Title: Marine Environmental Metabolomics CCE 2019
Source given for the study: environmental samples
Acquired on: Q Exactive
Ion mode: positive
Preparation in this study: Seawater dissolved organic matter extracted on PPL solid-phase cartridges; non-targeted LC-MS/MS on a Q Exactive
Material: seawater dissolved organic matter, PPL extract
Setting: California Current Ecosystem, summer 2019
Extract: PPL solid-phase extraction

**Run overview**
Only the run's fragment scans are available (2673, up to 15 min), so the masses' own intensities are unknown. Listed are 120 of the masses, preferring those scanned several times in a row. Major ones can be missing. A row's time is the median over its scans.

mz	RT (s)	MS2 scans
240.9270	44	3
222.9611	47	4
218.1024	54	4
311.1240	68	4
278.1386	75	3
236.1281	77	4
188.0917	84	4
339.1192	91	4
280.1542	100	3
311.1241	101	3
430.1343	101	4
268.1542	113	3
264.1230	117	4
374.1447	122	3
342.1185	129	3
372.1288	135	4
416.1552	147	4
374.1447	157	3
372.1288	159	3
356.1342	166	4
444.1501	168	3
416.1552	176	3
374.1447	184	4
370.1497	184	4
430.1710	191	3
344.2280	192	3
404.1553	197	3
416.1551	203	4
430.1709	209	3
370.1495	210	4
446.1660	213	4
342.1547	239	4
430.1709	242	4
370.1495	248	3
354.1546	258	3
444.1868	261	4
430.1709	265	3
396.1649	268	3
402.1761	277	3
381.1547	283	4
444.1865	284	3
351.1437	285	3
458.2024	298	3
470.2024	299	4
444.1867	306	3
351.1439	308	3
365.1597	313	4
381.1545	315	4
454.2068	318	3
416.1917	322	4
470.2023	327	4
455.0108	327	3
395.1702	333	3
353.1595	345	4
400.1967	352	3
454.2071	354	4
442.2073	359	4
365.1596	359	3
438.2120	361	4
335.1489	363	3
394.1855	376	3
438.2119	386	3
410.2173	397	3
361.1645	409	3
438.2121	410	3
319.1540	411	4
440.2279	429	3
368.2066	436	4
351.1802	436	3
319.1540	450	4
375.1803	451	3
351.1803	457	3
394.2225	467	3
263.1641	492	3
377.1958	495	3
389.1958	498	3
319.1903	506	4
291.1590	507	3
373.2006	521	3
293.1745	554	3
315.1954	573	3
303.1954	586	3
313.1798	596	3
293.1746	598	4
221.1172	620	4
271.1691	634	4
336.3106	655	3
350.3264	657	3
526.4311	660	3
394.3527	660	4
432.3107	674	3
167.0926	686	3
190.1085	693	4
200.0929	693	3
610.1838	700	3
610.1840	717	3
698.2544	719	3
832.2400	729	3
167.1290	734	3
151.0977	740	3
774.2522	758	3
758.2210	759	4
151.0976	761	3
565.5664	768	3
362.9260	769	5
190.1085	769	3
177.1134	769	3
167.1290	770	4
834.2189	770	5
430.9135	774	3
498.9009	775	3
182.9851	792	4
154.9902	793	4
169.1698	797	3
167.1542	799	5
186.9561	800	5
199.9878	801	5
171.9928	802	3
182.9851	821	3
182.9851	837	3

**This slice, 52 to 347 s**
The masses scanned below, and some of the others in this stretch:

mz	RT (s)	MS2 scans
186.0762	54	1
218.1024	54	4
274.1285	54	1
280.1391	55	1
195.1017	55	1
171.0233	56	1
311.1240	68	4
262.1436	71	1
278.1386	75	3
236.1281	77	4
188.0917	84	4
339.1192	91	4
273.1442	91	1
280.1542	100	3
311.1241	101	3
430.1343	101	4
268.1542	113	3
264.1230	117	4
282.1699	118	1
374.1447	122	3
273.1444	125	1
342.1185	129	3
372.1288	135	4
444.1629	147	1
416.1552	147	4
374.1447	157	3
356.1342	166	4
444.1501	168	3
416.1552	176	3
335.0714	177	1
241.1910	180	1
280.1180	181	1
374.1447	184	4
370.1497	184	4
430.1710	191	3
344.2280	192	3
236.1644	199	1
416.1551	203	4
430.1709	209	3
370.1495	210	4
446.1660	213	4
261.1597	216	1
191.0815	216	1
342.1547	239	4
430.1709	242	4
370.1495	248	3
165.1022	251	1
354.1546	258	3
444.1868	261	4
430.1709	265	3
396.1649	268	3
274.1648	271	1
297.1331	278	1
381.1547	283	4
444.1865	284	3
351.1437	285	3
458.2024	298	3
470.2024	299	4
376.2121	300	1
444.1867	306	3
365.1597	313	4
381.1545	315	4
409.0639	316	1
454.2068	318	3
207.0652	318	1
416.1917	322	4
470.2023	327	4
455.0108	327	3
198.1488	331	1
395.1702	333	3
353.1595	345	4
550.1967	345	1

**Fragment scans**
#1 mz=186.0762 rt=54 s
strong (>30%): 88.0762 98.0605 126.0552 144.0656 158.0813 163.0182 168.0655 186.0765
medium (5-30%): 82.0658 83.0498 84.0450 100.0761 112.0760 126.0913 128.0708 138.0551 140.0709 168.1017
Composition C8H12NO4+; not identified further. This scan alone may not settle the call. Estimated probability 0.96.
Peak assignments: m/z 186.0765 C8H12NO4+ precursor | m/z 168.0655 C8H10NO3+ (loss of H2O) | m/z 158.0813 C7H12NO3+ (loss of CO) | m/z 144.0656 C6H10NO3+ (loss of C2H2O) | m/z 140.0709 C7H10NO2+ (loss of CH2O2) | m/z 138.0551 C7H8NO2+ (loss of CH4O2) | m/z 128.0708 C6H10NO2+ (loss of C2H2O2) | m/z 126.0552 C6H8NO2+ (loss of C2H4O2) | m/z 112.0760 C6H10NO+ (loss of C2H2O3) | m/z 100.0761 C5H10NO+ (loss of C3H2O3) | m/z 98.0605 C5H8NO+ (loss of C3H4O3) | m/z 88.0762 C4H10NO+ (loss of C4H2O3) | m/z 84.0450 C4H6NO+ | m/z 83.0498 C5H7O+ | m/z 82.0658 C5H8N+

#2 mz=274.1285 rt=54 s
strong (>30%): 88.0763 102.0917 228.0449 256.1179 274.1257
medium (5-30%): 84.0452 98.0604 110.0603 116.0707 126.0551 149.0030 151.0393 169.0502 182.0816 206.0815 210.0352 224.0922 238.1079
C12H20NO6+; most likely C12H19NO6 as [M+H]+. No structure assigned. Estimated probability 0.81.
Peak assignments: m/z 256.1179 C12H18NO5+ (loss of H2O) | m/z 238.1079 C12H16NO4+ (loss of 2 H2O) | m/z 224.0922 C11H14NO4+ | m/z 206.0815 C11H12NO3+ | m/z 182.0816 C9H12NO3+ (loss of C3H8O3) | m/z 169.0502 C8H9O4+ | m/z 126.0551 C6H8NO2+ | m/z 116.0707 C5H10NO2+ | m/z 110.0603 C6H8NO+ | m/z 102.0917 C5H12NO+ | m/z 98.0604 C5H8NO+ | m/z 88.0763 C4H10NO+ | m/z 84.0452 C4H6NO+

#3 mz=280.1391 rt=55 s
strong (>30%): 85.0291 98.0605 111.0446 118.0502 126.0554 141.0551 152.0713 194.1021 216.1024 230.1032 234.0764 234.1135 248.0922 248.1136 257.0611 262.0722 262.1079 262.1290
Ion formula probably C11H22NO7+. This scan alone may not settle the call. Estimated probability 0.82.
Peak assignments: m/z 262.1290 C11H20NO6+ (loss of H2O) | m/z 248.1136 C10H18NO6+ (loss of CH4O) | m/z 230.1032 C10H16NO5+ | m/z 194.1021 C7H16NO5+ (loss of C4H6O2) | m/z 152.0713 C8H10NO2+ | m/z 141.0551 C7H9O3+ | m/z 126.0554 C6H8NO2+ | m/z 118.0502 C4H8NO3+ | m/z 111.0446 C6H7O2+ | m/z 98.0605 C5H8NO+ | m/z 85.0291 C4H5O2+
Possible structures (probability): COC1OC(C)C(NC(=O)C(O)CCO)C(O)C1O as [M+H]+, p=27% | COC1C(O)OC(C)C(NC(=O)C(O)CCO)C1O as [M+H]+, p=3% | COC(=O)C=CCC1OC(CO)C(O)C(O)C1O as [M+NH4]+, p=3% | something else, p=67%

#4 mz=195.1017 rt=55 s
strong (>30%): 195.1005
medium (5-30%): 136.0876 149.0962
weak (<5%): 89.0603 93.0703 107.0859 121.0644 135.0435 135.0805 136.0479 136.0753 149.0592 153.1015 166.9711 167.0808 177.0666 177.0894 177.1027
Precursor loses CH2O2 to 149.0962, C2H4O2 to 135.0805. Small ions: 149.0962 C10H13O+, 136.0876 C7H10N3+, 135.0805 C9H11O+, 107.0859 C8H11+, 93.0703 C7H9+, 89.0603 C4H9O2+. Often a marker: 89.0603 (polyethylene glycol unit); isomers are possible.

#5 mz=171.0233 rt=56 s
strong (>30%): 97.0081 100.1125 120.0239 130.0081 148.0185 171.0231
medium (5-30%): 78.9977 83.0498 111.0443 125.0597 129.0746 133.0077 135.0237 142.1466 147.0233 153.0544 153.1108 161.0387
Small ions: 111.0443 C6H7O2+, 83.0498 C5H7O+.

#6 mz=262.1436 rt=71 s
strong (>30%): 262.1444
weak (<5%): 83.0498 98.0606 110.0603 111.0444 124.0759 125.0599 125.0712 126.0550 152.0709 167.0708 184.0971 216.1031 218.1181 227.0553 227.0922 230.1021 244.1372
C15H20NO3+; most likely C15H19NO3 as [M+H]+. No structure assigned. Estimated probability 0.77.
Peak assignments: m/z 262.1444 C15H20NO3+ precursor | m/z 218.1181 C13H16NO2+ (loss of C2H4O) | m/z 216.1031 C13H14NO2+ (loss of C2H6O) | m/z 184.0971 C9H14NO3+ (loss of C6H6) | m/z 167.0708 C9H11O3+ (loss of C6H9N) | m/z 152.0709 C8H10NO2+ | m/z 126.0550 C6H8NO2+ | m/z 125.0599 C7H9O2+ | m/z 124.0759 C7H10NO+ | m/z 111.0444 C6H7O2+ | m/z 110.0603 C6H8NO+ | m/z 98.0606 C5H8NO+ | m/z 83.0498 C5H7O+

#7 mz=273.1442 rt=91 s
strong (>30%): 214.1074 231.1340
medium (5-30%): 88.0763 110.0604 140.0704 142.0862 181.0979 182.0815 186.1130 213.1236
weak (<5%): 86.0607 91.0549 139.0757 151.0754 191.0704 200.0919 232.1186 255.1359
Composition C12H21N2O5+; not identified further. Estimated probability 0.99.
Peak assignments: m/z 232.1186 C10H18NO5+ (loss of C2H3N) | m/z 231.1340 C10H19N2O4+ (loss of C2H2O) | m/z 214.1074 C10H16NO4+ (loss of C2H5NO) | m/z 213.1236 C10H17N2O3+ (loss of C2H4O2) | m/z 191.0704 C11H11O3+ | m/z 186.1130 C9H16NO3+ (loss of C3H5NO2) | m/z 182.0815 C9H12NO3+ (loss of C3H9NO2) | m/z 181.0979 C9H13N2O2+ (loss of C3H8O3) | m/z 142.0862 C7H12NO2+ | m/z 140.0704 C7H10NO2+ | m/z 110.0604 C6H8NO+ | m/z 88.0763 C4H10NO+ | m/z 86.0607 C4H8NO+

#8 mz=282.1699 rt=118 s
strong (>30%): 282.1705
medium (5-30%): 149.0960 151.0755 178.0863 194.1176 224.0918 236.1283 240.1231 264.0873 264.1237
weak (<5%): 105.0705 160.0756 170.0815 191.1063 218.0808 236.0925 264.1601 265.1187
Composition C15H24NO4+; not identified further. Estimated probability 1.00.
Peak assignments: m/z 282.1705 C15H24NO4+ precursor | m/z 264.1601 C15H22NO3+ (loss of H2O) | m/z 240.1231 C12H18NO4+ (loss of C3H6) | m/z 236.1283 C13H18NO3+ (loss of C2H6O) | m/z 224.0918 C11H14NO4+ (loss of C4H10) | m/z 194.1176 C11H16NO2+ (loss of C4H8O2) | m/z 191.1063 C12H15O2+ (loss of C3H9NO2) | m/z 178.0863 C10H12NO2+ | m/z 170.0815 C8H12NO3+ | m/z 151.0755 C9H11O2+ | m/z 149.0960 C10H13O+ | m/z 105.0705 C8H9+

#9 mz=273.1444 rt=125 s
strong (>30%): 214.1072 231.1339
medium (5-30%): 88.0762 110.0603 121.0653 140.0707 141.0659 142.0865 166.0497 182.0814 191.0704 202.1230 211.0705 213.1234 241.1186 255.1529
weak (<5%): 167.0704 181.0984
Composition C12H21N2O5+; not identified further. Estimated probability 0.99.
Peak assignments: m/z 241.1186 C11H17N2O4+ (loss of CH4O) | m/z 231.1339 C10H19N2O4+ (loss of C2H2O) | m/z 214.1072 C10H16NO4+ (loss of C2H5NO) | m/z 213.1234 C10H17N2O3+ (loss of C2H4O2) | m/z 191.0704 C11H11O3+ | m/z 182.0814 C9H12NO3+ (loss of C3H9NO2) | m/z 181.0984 C9H13N2O2+ (loss of C3H8O3) | m/z 167.0704 C9H11O3+ | m/z 142.0865 C7H12NO2+ | m/z 141.0659 C6H9N2O2+ | m/z 140.0707 C7H10NO2+ | m/z 121.0653 C8H9O+ | m/z 110.0603 C6H8NO+ | m/z 88.0762 C4H10NO+

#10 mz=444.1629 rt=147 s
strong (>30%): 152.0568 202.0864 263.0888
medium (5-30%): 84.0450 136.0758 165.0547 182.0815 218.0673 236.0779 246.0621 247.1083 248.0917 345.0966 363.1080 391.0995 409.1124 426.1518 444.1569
C19H22N7O6+; most likely C19H21N7O6 as [M+H]+. No structure assigned. Estimated probability 0.95. Likely class: Carboxylic acids and derivatives.
Peak assignments: m/z 263.0888 C10H11N6O3+ | m/z 248.0917 C13H14NO4+ | m/z 247.1083 C13H15N2O3+ | m/z 246.0621 C10H8N5O3+ | m/z 236.0779 C9H10N5O3+ | m/z 202.0864 C12H12NO2+ | m/z 182.0815 C9H12NO3+ | m/z 165.0547 C9H9O3+ | m/z 136.0758 C8H10NO+ | m/z 84.0450 C4H6NO+

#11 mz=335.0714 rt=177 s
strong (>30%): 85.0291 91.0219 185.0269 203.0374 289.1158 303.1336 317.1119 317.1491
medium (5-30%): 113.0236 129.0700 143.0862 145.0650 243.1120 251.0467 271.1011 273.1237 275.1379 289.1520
Likely calcium adduct ion: CaC11H21NO6S+. Estimated probability 0.54.

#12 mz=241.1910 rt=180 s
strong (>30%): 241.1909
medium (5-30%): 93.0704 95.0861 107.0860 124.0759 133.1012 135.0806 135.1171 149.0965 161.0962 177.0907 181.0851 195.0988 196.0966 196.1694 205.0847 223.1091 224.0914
Ion formula probably C13H25N2O2+. Estimated probability 0.66.
Peak assignments: m/z 241.1909 C13H25N2O2+ precursor | m/z 196.1694 C12H22NO+ (loss of CH3NO) | m/z 149.0965 C10H13O+ | m/z 135.1171 C10H15+ | m/z 124.0759 C7H10NO+ | m/z 107.0860 C8H11+ | m/z 95.0861 C7H11+ | m/z 93.0704 C7H9+

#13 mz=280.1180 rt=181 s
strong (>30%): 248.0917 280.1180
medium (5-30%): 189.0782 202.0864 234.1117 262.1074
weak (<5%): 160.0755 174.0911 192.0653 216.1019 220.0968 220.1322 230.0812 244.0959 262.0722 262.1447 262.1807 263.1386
Composition C14H18NO5+; not identified further. Estimated probability 1.00.
Peak assignments: m/z 280.1180 C14H18NO5+ precursor | m/z 262.1074 C14H16NO4+ (loss of H2O) | m/z 248.0917 C13H14NO4+ (loss of CH4O) | m/z 220.0968 C12H14NO3+ (loss of C2H4O2) | m/z 202.0864 C12H12NO2+ (loss of C2H6O3) | m/z 174.0911 C11H12NO+

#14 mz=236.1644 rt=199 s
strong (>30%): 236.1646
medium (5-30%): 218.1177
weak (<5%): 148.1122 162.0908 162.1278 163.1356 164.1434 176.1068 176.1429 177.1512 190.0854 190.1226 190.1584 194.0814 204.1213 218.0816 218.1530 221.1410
Composition C14H22NO2+; not identified further.

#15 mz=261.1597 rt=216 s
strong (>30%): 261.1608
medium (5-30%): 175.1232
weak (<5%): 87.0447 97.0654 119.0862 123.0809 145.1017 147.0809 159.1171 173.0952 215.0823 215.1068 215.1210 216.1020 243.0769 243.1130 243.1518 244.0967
C15H21N2O2+; most likely C15H20N2O2 as [M+H]+. No structure assigned. Estimated probability 0.81.
Peak assignments: m/z 261.1608 C15H21N2O2+ precursor | m/z 216.1020 C13H14NO2+ (loss of C2H7N) | m/z 215.1068 C14H15O2+ (loss of CH6N2) | m/z 175.1232 C11H15N2+ (loss of C4H6O2) | m/z 159.1171 C12H15+ | m/z 147.0809 C10H11O+ | m/z 123.0809 C8H11O+ | m/z 119.0862 C9H11+ | m/z 97.0654 C6H9O+ | m/z 87.0447 C4H7O2+

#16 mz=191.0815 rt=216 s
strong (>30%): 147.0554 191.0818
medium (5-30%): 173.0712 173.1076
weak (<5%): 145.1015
Composition C10H11N2O2+; not identified further. Estimated probability 1.00.
Peak assignments: m/z 191.0818 C10H11N2O2+ precursor | m/z 173.0712 C10H9N2O+ (loss of H2O) | m/z 147.0554 C8H7N2O+ (loss of C2H4O)

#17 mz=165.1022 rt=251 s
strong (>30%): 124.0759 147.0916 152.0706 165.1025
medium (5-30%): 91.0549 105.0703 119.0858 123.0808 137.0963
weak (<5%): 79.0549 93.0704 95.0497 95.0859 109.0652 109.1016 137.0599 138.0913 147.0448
Composition C9H13N2O+; not identified further. Estimated probability 1.00. Likely class: Pyridines and derivatives.
Peak assignments: m/z 165.1025 C9H13N2O+ precursor | m/z 147.0916 C9H11N2+ (loss of H2O) | m/z 124.0759 C7H10NO+ (loss of C2H3N) | m/z 123.0808 C8H11O+ (loss of CH2N2) | m/z 109.1016 C8H13+ (loss of CN2O) | m/z 105.0703 C8H9+ (loss of CH4N2O) | m/z 95.0859 C7H11+ (loss of C2H2N2O) | m/z 95.0497 C6H7O+ (loss of C3H6N2) | m/z 91.0549 C7H7+ (loss of C2H6N2O) | m/z 79.0549 C6H7+ (loss of C3H6N2O)

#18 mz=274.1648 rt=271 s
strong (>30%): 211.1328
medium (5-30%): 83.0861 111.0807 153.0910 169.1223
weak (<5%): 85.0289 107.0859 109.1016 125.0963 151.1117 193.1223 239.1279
C13H24NO5+; most likely C13H20O5 as [M+NH4]+. No structure assigned. Estimated probability 0.98.
Peak assignments: m/z 211.1328 C12H19O3+ (loss of CH5NO2) | m/z 193.1223 C12H17O2+ | m/z 169.1223 C10H17O2+ | m/z 153.0910 C9H13O2+ | m/z 111.0807 C7H11O+ | m/z 83.0861 C6H11+

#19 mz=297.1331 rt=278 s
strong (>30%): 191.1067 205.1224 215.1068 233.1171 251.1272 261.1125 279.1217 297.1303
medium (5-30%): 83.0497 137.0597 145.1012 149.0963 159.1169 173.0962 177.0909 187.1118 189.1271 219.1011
C15H21O6+; most likely C15H20O6 as [M+H]+. No structure assigned. Estimated probability 0.99.
Peak assignments: m/z 261.1125 C15H17O4+ (loss of 2 H2O) | m/z 233.1171 C14H17O3+ (loss of CH2O2 + H2O) | m/z 215.1068 C14H15O2+ | m/z 205.1224 C13H17O2+ (loss of C2H4O4) | m/z 191.1067 C12H15O2+ | m/z 189.1271 C13H17O+ | m/z 187.1118 C13H15O+ | m/z 177.0909 C11H13O2+ | m/z 173.0962 C12H13O+ | m/z 159.1169 C12H15+ | m/z 149.0963 C10H13O+ | m/z 137.0597 C8H9O2+ | m/z 83.0497 C5H7O+

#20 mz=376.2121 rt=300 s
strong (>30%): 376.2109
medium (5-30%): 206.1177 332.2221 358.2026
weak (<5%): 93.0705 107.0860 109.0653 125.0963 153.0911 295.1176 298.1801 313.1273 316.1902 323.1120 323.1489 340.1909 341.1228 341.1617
Composition C21H30NO5+; not identified further. Estimated probability 1.00.
Peak assignments: m/z 376.2109 C21H30NO5+ precursor | m/z 358.2026 C21H28NO4+ (loss of H2O) | m/z 340.1909 C21H26NO3+ (loss of 2 H2O) | m/z 206.1177 C12H16NO2+ | m/z 153.0911 C9H13O2+ | m/z 125.0963 C8H13O+ | m/z 109.0653 C7H9O+ | m/z 107.0860 C8H11+ | m/z 93.0705 C7H9+

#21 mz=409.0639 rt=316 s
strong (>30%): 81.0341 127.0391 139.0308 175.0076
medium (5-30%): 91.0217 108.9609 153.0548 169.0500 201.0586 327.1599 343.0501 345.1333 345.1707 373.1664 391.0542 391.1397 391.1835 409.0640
Formula only (level 4): ion C14H11F2N8O3S+; adduct uncertain.
Peak assignments: m/z 409.0640 C14H11F2N8O3S+ precursor | m/z 391.0542 C14H9F2N8O2S+ (loss of H2O) | m/z 343.0501 C13H5F2N8O2+ | m/z 139.0308 C6H4FN2O+ | m/z 91.0217 C3H7OS+

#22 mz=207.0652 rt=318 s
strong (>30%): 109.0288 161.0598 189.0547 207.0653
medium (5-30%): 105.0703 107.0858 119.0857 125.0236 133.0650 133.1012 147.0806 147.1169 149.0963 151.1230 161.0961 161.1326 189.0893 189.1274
Composition C11H11O4+; not identified further. Estimated probability 1.00.
Peak assignments: m/z 207.0653 C11H11O4+ precursor | m/z 189.0547 C11H9O3+ (loss of H2O) | m/z 161.0598 C10H9O2+ (loss of CH2O2) | m/z 133.0650 C9H9O+ (loss of C2H2O3) | m/z 125.0236 C6H5O3+ (loss of C5H6O) | m/z 119.0857 C9H11+ (loss of C2O4) | m/z 109.0288 C6H5O2+ (loss of C5H6O2) | m/z 107.0858 C8H11+ (loss of C3O4) | m/z 105.0703 C8H9+

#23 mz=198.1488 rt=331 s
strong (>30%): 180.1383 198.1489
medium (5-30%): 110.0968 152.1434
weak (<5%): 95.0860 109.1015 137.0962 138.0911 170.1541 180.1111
Composition C11H20NO2+; not identified further. Estimated probability 1.00.
Peak assignments: m/z 198.1489 C11H20NO2+ precursor | m/z 180.1383 C11H18NO+ (loss of H2O) | m/z 170.1541 C10H20NO+ (loss of CO) | m/z 152.1434 C10H18N+ (loss of CH2O2) | m/z 138.0911 C8H12NO+ (loss of C3H8O) | m/z 110.0968 C7H12N+ (loss of C4H8O2) | m/z 109.1015 C8H13+ (loss of C3H7NO2)

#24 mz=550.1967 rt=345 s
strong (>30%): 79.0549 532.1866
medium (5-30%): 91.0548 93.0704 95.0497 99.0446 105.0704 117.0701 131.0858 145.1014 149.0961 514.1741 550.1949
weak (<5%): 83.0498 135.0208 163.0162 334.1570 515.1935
Best formula C22H25F2N9O6 as [M+H]+; not identified further.
Peak assignments: m/z 550.1949 C22H26F2N9O6+ precursor | m/z 532.1866 C22H24F2N9O5+ (loss of H2O) | m/z 514.1741 C22H23FN8O6+• | m/z 149.0961 C10H13O+ | m/z 131.0858 C10H11+ | m/z 117.0701 C9H9+ | m/z 105.0704 C8H9+ | m/z 99.0446 C5H7O2+ | m/z 83.0498 C5H7O+

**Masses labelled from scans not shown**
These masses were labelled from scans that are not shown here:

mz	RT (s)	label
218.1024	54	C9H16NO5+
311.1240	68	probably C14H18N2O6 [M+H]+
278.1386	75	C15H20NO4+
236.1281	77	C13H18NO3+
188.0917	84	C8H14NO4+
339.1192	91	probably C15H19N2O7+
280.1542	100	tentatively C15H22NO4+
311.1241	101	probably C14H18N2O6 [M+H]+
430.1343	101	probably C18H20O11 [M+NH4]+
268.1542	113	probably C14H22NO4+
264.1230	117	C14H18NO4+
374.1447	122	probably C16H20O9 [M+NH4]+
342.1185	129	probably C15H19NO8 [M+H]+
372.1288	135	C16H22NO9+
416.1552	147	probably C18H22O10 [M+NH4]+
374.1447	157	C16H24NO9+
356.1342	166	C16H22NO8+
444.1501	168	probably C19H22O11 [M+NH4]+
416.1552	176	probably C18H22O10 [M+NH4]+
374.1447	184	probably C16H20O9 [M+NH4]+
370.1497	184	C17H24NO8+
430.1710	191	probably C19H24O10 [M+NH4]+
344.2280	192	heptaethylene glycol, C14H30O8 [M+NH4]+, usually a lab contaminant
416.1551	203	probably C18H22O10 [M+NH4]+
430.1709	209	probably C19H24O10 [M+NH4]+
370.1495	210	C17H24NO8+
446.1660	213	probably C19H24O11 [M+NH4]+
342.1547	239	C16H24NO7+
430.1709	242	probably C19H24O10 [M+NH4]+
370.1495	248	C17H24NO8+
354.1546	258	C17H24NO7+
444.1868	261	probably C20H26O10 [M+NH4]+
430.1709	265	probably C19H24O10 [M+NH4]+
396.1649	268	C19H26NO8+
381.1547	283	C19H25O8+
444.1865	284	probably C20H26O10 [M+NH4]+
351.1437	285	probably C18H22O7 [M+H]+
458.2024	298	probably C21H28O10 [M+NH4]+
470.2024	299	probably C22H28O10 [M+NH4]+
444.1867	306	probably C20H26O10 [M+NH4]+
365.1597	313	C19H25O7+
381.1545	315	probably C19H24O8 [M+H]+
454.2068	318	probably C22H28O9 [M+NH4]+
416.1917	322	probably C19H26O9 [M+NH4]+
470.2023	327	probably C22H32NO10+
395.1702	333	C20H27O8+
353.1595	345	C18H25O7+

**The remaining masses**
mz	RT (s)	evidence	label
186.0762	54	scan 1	probably C8H12NO4+
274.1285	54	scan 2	probably C12H19NO6 [M+H]+
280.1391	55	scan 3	tentatively C11H22NO7+
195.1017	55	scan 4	unassigned
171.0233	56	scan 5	unassigned
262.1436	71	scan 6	probably C15H19NO3 [M+H]+
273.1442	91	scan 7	C12H21N2O5+
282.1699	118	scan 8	C15H24NO4+
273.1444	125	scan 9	C12H21N2O5+
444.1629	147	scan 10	probably C19H21N7O6 [M+H]+
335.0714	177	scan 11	probably a calcium adduct ion
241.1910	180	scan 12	tentatively C13H25N2O2+
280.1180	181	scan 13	C14H18NO5+
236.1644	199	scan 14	probably C14H22NO2+
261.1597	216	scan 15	probably C15H20N2O2 [M+H]+
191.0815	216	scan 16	C10H11N2O2+
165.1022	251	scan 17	C9H13N2O+
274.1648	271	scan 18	probably C13H20O5 [M+NH4]+
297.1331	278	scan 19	probably C15H20O6 [M+H]+
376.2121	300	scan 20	C21H30NO5+
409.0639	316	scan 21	C14H11F2N8O3S+
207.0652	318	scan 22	C11H11O4+
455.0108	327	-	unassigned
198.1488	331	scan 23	C11H20NO2+
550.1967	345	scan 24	probably C22H25F2N9O6 [M+H]+